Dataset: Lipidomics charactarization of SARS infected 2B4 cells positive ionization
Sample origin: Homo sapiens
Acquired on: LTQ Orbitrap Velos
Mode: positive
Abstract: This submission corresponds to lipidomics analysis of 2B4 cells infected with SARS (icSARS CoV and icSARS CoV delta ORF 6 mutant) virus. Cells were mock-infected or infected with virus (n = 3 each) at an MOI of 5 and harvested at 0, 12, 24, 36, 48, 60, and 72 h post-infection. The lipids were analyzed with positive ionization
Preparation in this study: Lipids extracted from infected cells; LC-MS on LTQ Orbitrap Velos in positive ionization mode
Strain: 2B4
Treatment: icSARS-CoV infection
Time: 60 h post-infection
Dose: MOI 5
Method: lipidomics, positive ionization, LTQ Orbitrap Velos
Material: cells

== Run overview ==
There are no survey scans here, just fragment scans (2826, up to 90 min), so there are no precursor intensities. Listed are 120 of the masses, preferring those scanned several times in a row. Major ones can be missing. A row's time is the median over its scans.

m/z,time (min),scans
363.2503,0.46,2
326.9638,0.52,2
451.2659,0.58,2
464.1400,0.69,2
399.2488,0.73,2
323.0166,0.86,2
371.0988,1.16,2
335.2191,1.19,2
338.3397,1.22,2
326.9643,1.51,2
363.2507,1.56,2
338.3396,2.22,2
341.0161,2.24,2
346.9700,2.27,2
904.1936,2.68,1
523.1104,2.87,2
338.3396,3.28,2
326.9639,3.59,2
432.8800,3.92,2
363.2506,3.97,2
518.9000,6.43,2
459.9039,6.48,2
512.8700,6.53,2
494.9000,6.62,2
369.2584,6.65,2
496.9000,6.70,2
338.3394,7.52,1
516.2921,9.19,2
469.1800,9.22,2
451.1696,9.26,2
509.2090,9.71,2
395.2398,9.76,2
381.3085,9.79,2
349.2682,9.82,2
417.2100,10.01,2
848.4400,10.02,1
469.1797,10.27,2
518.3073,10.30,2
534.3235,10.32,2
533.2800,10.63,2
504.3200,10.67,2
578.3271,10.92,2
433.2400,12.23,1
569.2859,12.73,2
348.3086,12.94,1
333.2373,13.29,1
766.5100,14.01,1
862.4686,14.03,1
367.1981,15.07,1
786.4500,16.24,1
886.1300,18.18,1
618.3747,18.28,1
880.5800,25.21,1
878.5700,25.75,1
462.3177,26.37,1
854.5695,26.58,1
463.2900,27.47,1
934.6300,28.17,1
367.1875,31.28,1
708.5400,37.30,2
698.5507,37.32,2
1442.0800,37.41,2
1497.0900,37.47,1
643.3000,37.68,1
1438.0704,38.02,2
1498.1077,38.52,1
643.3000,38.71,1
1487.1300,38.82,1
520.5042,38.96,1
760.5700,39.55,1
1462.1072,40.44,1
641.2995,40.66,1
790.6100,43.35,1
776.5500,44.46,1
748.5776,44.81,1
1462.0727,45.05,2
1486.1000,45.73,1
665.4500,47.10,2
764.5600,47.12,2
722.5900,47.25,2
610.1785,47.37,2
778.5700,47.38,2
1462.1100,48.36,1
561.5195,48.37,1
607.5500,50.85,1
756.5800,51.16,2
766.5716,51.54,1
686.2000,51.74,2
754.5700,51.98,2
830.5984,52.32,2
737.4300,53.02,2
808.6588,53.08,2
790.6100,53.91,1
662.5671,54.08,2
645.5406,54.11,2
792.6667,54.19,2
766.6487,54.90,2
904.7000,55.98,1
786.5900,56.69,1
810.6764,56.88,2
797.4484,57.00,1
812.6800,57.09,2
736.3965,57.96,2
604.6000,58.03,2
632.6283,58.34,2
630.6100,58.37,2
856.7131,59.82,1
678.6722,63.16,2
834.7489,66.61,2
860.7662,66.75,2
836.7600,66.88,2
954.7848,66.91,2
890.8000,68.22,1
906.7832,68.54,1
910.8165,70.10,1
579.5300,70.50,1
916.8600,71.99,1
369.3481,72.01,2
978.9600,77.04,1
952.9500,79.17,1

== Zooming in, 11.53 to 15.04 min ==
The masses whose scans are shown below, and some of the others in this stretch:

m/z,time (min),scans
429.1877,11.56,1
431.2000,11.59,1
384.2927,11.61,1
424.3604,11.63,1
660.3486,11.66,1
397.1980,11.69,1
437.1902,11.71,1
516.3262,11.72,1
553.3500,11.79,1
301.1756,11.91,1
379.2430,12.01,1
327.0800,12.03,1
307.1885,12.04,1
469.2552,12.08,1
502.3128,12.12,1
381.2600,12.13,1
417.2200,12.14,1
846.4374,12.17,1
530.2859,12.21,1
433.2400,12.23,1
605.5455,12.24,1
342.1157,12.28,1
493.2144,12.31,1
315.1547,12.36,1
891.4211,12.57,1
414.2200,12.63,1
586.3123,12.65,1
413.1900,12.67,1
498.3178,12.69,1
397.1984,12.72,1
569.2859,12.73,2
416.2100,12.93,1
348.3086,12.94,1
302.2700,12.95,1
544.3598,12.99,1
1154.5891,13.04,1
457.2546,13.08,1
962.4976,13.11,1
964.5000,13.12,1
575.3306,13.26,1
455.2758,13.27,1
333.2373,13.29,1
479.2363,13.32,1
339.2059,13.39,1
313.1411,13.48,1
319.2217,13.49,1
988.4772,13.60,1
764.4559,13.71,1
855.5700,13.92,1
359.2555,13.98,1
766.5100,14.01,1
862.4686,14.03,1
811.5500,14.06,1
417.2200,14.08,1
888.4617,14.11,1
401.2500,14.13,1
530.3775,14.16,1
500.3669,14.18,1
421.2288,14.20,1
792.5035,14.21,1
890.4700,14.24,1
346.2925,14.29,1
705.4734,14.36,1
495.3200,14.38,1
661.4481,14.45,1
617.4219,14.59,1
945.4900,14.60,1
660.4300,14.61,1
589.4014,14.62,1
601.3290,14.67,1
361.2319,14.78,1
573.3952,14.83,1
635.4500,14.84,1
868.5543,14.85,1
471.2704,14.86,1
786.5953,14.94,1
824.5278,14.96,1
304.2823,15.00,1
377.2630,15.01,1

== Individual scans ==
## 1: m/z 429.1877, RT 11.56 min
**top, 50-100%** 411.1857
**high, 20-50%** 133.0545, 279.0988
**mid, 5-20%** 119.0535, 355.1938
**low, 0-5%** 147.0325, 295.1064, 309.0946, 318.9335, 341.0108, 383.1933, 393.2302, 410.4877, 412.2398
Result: Tentative composition C24H29O7+. A better scan would help confirm this. Much of the strong signal is not assigned to this ion.

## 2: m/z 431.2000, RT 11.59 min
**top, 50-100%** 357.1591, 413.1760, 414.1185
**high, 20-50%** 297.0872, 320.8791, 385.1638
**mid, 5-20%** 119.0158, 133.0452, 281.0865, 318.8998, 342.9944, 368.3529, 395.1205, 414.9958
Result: Tentative composition C22H32NaO7+. A better scan would help confirm this. Much of the strong signal is not assigned to this ion.

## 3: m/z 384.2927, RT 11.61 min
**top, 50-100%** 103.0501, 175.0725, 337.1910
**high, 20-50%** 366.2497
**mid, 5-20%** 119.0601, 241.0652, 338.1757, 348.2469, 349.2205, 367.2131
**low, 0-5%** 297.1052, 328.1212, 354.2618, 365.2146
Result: Tentative composition C18H42NO7+. A better scan would help confirm this. Much of the strong signal is not assigned to this ion.

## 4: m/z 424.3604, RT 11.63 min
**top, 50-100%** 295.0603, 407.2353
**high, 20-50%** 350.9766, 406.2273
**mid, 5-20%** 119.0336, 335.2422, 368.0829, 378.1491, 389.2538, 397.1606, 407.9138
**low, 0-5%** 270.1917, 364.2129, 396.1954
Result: Tentative composition C22H50NO6+. A better scan would help confirm this. Much of the strong signal is not assigned to this ion.

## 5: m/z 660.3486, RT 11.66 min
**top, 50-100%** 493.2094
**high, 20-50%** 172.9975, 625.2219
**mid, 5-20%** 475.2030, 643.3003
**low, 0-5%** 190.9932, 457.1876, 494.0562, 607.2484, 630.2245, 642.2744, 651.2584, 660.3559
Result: Ion formula C39H50NO8+; adduct and structure open. Class: Benzene and substituted derivatives. A better scan would help confirm this.

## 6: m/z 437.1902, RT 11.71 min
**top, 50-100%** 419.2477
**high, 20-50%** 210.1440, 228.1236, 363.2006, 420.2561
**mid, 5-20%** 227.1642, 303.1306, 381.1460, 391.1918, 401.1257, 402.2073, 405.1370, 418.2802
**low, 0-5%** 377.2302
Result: Tentative composition C24H30NaO6+. A better scan would help confirm this.

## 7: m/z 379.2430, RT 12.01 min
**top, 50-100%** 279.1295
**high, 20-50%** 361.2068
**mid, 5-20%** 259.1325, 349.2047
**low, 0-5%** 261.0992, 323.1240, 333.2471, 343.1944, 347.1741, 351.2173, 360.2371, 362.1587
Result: Tentative formulas, best first: C17H35N2O7+, score 0.10.

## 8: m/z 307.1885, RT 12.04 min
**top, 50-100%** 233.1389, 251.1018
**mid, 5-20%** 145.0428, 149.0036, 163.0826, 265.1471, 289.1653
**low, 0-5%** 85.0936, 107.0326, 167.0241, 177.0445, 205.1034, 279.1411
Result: Tentative composition C18H27O4+. A better scan would help confirm this. Much of the strong signal is not assigned to this ion.

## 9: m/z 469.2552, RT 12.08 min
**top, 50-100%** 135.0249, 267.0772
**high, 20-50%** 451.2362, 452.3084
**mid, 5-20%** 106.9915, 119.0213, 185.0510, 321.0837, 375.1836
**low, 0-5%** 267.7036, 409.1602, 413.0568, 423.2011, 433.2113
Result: Tentative composition C28H37O6+. A better scan would help confirm this. Much of the strong signal is not assigned to this ion.

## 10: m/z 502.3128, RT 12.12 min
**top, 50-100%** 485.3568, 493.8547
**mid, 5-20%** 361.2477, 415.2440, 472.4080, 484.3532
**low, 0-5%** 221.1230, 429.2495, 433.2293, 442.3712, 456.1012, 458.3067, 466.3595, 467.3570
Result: Tentative composition C29H44NO6+. A better scan would help confirm this. Much of the strong signal is not assigned to this ion.

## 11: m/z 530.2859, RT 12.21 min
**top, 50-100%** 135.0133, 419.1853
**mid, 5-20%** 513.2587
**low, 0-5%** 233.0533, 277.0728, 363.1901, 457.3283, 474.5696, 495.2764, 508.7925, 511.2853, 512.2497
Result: Losses from the precursor: NH3 to 513.2587. Tentative formulas, best first: C25H44N3O7S+, score 0.22.

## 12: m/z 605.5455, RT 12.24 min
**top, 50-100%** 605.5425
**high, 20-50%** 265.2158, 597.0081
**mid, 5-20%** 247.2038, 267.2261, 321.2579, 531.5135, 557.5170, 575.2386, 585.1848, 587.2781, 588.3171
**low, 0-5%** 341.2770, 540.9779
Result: Ion formula C39H73O4+; adduct and structure open. A better scan would help confirm this.

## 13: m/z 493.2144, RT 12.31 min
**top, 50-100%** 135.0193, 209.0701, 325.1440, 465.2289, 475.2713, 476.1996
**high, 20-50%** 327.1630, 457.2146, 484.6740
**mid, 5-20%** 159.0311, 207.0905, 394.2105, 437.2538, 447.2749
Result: Tentative composition C27H34NaO7+. This ion alone may not settle the call. Much of the strong signal is not assigned to this ion.

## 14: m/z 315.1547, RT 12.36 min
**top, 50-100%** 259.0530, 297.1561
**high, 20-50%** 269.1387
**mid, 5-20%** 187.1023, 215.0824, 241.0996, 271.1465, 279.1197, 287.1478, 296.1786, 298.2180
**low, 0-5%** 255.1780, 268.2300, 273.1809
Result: Tentative composition C17H24NaO4+. This ion alone may not settle the call. Much of the strong signal is not assigned to this ion.

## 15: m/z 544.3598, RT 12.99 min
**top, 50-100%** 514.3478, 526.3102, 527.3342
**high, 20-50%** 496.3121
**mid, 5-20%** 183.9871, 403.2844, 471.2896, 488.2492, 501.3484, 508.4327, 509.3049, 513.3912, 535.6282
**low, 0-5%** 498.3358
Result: Losses from the precursor: NH3 to 527.3342, CH2O to 514.3478.

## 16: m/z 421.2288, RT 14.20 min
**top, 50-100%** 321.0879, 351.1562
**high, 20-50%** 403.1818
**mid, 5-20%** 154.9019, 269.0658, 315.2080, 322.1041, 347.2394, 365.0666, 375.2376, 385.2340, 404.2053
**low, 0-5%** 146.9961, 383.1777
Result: Ion formula C18H39NaO7P+; adduct and structure open. A better scan would help confirm this.

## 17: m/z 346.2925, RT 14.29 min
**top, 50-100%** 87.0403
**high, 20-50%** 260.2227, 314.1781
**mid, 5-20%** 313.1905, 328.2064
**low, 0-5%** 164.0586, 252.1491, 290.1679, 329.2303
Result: Tentative composition C19H40NO4+. A better scan would help confirm this. Much of the strong signal is not assigned to this ion.

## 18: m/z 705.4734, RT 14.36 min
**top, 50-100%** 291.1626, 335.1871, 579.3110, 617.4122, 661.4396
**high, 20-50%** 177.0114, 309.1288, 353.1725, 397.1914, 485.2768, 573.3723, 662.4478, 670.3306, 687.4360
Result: Tentative composition C37H69O12+. A better scan would help confirm this. Much of the strong signal is not assigned to this ion.

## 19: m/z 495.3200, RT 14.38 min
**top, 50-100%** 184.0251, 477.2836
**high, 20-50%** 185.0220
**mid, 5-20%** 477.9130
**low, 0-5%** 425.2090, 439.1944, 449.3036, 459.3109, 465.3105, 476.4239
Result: Tentative formulas, best first: C30H43N2O4+, score 0.13.

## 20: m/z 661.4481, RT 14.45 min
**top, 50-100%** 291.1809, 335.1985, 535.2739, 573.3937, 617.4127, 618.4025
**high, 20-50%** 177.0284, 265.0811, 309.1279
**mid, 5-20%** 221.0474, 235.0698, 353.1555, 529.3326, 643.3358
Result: Tentative composition C35H65O11+. A better scan would help confirm this.

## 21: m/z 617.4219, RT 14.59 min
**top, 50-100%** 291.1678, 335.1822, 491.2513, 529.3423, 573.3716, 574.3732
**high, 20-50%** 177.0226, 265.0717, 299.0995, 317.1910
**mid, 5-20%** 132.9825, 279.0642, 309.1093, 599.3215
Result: Ion formula C33H61O10+; adduct and structure open. A better scan would help confirm this. Much of the strong signal is not assigned to this ion.

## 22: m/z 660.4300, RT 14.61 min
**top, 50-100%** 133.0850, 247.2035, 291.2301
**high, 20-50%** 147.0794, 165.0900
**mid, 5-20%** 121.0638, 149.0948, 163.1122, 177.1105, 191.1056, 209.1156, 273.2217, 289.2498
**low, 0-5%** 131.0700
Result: Tentative formulas, best first: C34H62NO11+, score 0.13.

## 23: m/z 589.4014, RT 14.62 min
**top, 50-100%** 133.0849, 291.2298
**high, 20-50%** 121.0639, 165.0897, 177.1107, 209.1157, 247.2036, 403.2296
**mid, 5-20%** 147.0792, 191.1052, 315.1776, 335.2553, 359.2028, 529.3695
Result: C30H57N2O9+; most likely C30H53NO9 as [M+NH4]+. No structure assigned.
Possible structures for C30H53NO9 [M+NH4]+ (probability): CCCCCCCCCc1ccc(OCCOCCOCCOCCOCCOCCOCCOC(N)=O)cc1 (in silico) 0.11 | none of these 0.89
Annotated peaks: 121.0639 C8H9O+ | 133.0849 C6H13O3+ | 147.0792 C10H11O+ | 165.0897 C10H13O2+ | 177.1107 C8H17O4+ | 191.1052 C12H15O2+ | 209.1157 C12H17O3+ | 247.2036 C17H27O+ | 403.2296 C20H35O8+ | 529.3695 C29H53O8+ (CH4N2O lost)

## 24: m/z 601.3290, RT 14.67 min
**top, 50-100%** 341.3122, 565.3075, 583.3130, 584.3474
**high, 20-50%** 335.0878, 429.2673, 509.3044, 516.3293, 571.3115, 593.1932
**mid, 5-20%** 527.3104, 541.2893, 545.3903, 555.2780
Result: Tentative composition C27H54O12P+. A better scan would help confirm this.

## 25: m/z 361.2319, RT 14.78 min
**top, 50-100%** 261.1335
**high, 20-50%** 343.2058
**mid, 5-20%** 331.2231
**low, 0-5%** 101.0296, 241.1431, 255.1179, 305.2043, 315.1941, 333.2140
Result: Tentative composition C20H34NaO4+. This ion alone may not settle the call. Much of the strong signal is not assigned to this ion.

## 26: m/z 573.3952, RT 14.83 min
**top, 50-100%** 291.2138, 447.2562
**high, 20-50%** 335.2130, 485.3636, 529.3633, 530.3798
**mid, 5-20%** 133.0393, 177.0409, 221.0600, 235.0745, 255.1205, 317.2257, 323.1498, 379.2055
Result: C31H57O9+; most likely C31H56O9 as [M+H]+. No structure assigned. A better scan would help confirm this.
Possible structures for C31H56O9 [M+H]+ (probability): CCCCCCCCCc1ccc(OCCOCCOCCOCCOCCOCCOCCOCCO)cc1 0.43 | CCCCCCC(C)(C)c1ccc(OCCOCCOCCOCCOCCOCCOCCOCCO)cc1 0.03 | CCC(C)CCC(CC)c1ccc(OCCOCCOCCOCCOCCOCCOCCOCCO)cc1 0.03 | none of these 0.51
Annotated peaks: 221.0600 C15H9O2+ | 235.0745 C16H11O2+ | 255.1205 C13H19O5+ | 291.2138 C15H31O5+ | 447.2562 C22H39O9+

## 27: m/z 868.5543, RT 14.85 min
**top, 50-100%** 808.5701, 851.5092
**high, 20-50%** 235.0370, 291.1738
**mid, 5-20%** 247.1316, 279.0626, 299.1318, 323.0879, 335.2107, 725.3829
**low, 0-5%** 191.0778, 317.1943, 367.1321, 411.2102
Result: Ion formula C43H82NO16+; adduct and structure open. A better scan would help confirm this.
Annotated peaks: 247.1316 C15H19O3+ | 279.0626 C17H11O4+ | 291.1738 C21H23O+ | 299.1318 C11H23O9+ | 317.1943 C16H29O6+ | 367.1321 C25H19O3+

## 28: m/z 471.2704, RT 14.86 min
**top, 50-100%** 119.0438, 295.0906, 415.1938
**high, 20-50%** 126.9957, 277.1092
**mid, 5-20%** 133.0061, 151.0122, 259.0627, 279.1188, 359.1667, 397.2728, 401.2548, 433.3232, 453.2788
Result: Tentative composition C28H39O6+. A better scan would help confirm this. Much of the strong signal is not assigned to this ion.

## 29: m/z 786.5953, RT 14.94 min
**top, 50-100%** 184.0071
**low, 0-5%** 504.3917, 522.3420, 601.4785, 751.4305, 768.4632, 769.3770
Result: Tentative composition C44H85NO8P+.

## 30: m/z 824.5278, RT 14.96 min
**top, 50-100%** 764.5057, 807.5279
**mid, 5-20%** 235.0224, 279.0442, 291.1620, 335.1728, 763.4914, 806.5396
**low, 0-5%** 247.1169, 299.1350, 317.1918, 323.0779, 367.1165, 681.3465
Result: Tentative composition C41H78NO15+. A better scan would help confirm this.
Annotated peaks: 235.0224 C11H7O6+ | 764.5057 C39H74NO13+ (C2H4O2 lost)

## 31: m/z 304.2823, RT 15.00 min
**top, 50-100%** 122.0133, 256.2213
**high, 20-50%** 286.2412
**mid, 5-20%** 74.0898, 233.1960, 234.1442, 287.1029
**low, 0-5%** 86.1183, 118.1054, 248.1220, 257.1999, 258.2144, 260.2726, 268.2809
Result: Tentative composition C17H38NO3+. A better scan would help confirm this.

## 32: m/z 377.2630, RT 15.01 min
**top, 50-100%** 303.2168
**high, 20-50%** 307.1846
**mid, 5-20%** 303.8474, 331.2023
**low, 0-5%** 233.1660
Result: Tentative composition C21H38NaO4+. A better scan would help confirm this. Much of the strong signal is not assigned to this ion.

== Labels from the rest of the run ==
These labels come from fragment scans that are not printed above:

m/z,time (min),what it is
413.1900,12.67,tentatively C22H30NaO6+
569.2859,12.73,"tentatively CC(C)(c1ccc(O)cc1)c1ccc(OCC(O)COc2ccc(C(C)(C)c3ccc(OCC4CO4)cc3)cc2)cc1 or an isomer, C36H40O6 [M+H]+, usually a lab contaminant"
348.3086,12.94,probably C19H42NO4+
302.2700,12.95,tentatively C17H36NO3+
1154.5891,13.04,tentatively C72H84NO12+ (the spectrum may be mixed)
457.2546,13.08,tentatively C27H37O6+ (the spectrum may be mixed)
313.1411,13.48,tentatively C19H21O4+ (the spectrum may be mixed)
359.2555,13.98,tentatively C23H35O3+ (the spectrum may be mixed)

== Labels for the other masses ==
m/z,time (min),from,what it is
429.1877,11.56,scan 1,tentatively C24H29O7+ (the spectrum may be mixed)
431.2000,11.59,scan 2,tentatively C22H32NaO7+ (the spectrum may be mixed)
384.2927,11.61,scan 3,tentatively C18H42NO7+ (the spectrum may be mixed)
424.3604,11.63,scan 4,tentatively C22H50NO6+ (the spectrum may be mixed)
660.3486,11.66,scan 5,probably C39H50NO8+
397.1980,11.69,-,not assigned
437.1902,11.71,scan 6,tentatively C24H30NaO6+
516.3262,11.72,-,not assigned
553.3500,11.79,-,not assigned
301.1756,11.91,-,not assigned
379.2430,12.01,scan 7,not assigned
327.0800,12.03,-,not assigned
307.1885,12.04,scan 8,tentatively C18H27O4+ (the spectrum may be mixed)
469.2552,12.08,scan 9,tentatively C28H37O6+ (the spectrum may be mixed)
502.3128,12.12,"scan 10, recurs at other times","tentatively C29H44NO6+ (the spectrum may be mixed) (perhaps background, or a peak's tail)"
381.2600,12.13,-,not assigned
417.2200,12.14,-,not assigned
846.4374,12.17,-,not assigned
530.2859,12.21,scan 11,not assigned
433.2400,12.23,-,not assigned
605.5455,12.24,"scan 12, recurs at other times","probably C39H73O4+ (perhaps background, or a peak's tail)"
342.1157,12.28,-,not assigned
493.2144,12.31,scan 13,tentatively C27H34NaO7+ (the spectrum may be mixed)
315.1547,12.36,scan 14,tentatively C17H24NaO4+ (the spectrum may be mixed)
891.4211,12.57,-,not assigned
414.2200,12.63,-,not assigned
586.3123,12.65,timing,"probably [M+NH4]+ of the molecule that gives 569.2859 (C36H40O6), usually a lab contaminant"
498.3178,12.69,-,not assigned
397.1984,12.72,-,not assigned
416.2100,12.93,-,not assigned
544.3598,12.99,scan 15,not assigned
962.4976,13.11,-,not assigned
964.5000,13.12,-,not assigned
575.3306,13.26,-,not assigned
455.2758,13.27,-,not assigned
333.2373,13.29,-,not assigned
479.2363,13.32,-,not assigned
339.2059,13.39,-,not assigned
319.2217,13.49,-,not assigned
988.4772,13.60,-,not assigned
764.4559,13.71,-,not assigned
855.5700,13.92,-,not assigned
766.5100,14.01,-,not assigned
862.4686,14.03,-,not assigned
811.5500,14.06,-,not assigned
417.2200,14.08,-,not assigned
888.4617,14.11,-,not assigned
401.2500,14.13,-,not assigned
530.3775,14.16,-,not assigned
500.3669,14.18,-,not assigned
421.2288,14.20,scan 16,probably C18H39NaO7P+
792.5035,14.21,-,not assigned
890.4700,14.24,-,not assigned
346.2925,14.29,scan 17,tentatively C19H40NO4+ (the spectrum may be mixed)
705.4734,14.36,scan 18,tentatively C37H69O12+ (the spectrum may be mixed)
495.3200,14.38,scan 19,not assigned
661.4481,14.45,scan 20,tentatively C35H65O11+
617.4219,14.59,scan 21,probably C33H61O10+ (the spectrum may be mixed)
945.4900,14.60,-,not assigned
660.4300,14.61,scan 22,not assigned
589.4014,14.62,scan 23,probably C30H53NO9 [M+NH4]+
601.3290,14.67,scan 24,tentatively C27H54O12P+
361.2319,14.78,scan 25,tentatively C20H34NaO4+ (the spectrum may be mixed)
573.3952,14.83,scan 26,probably C31H56O9 [M+H]+
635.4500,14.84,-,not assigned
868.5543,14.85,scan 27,probably C43H82NO16+
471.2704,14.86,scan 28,tentatively C28H39O6+ (the spectrum may be mixed)
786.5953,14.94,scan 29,tentatively C44H85NO8P+
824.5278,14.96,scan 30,tentatively C41H78NO15+
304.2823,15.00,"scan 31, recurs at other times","tentatively C17H38NO3+ (perhaps background, or a peak's tail)"
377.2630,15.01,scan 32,tentatively C21H38NaO4+ (the spectrum may be mixed)

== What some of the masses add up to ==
- At 12.73 min, 2 masses probably come from one molecule, tentatively CC(C)(c1ccc(O)cc1)c1ccc(OCC(O)COc2ccc(C(C)(C)c3ccc(OCC4CO4)cc3)cc2)cc1 or an isomer (C36H40O6), usually a lab contaminant: 569.2859 [M+H]+ and 586.3123 [M+NH4]+.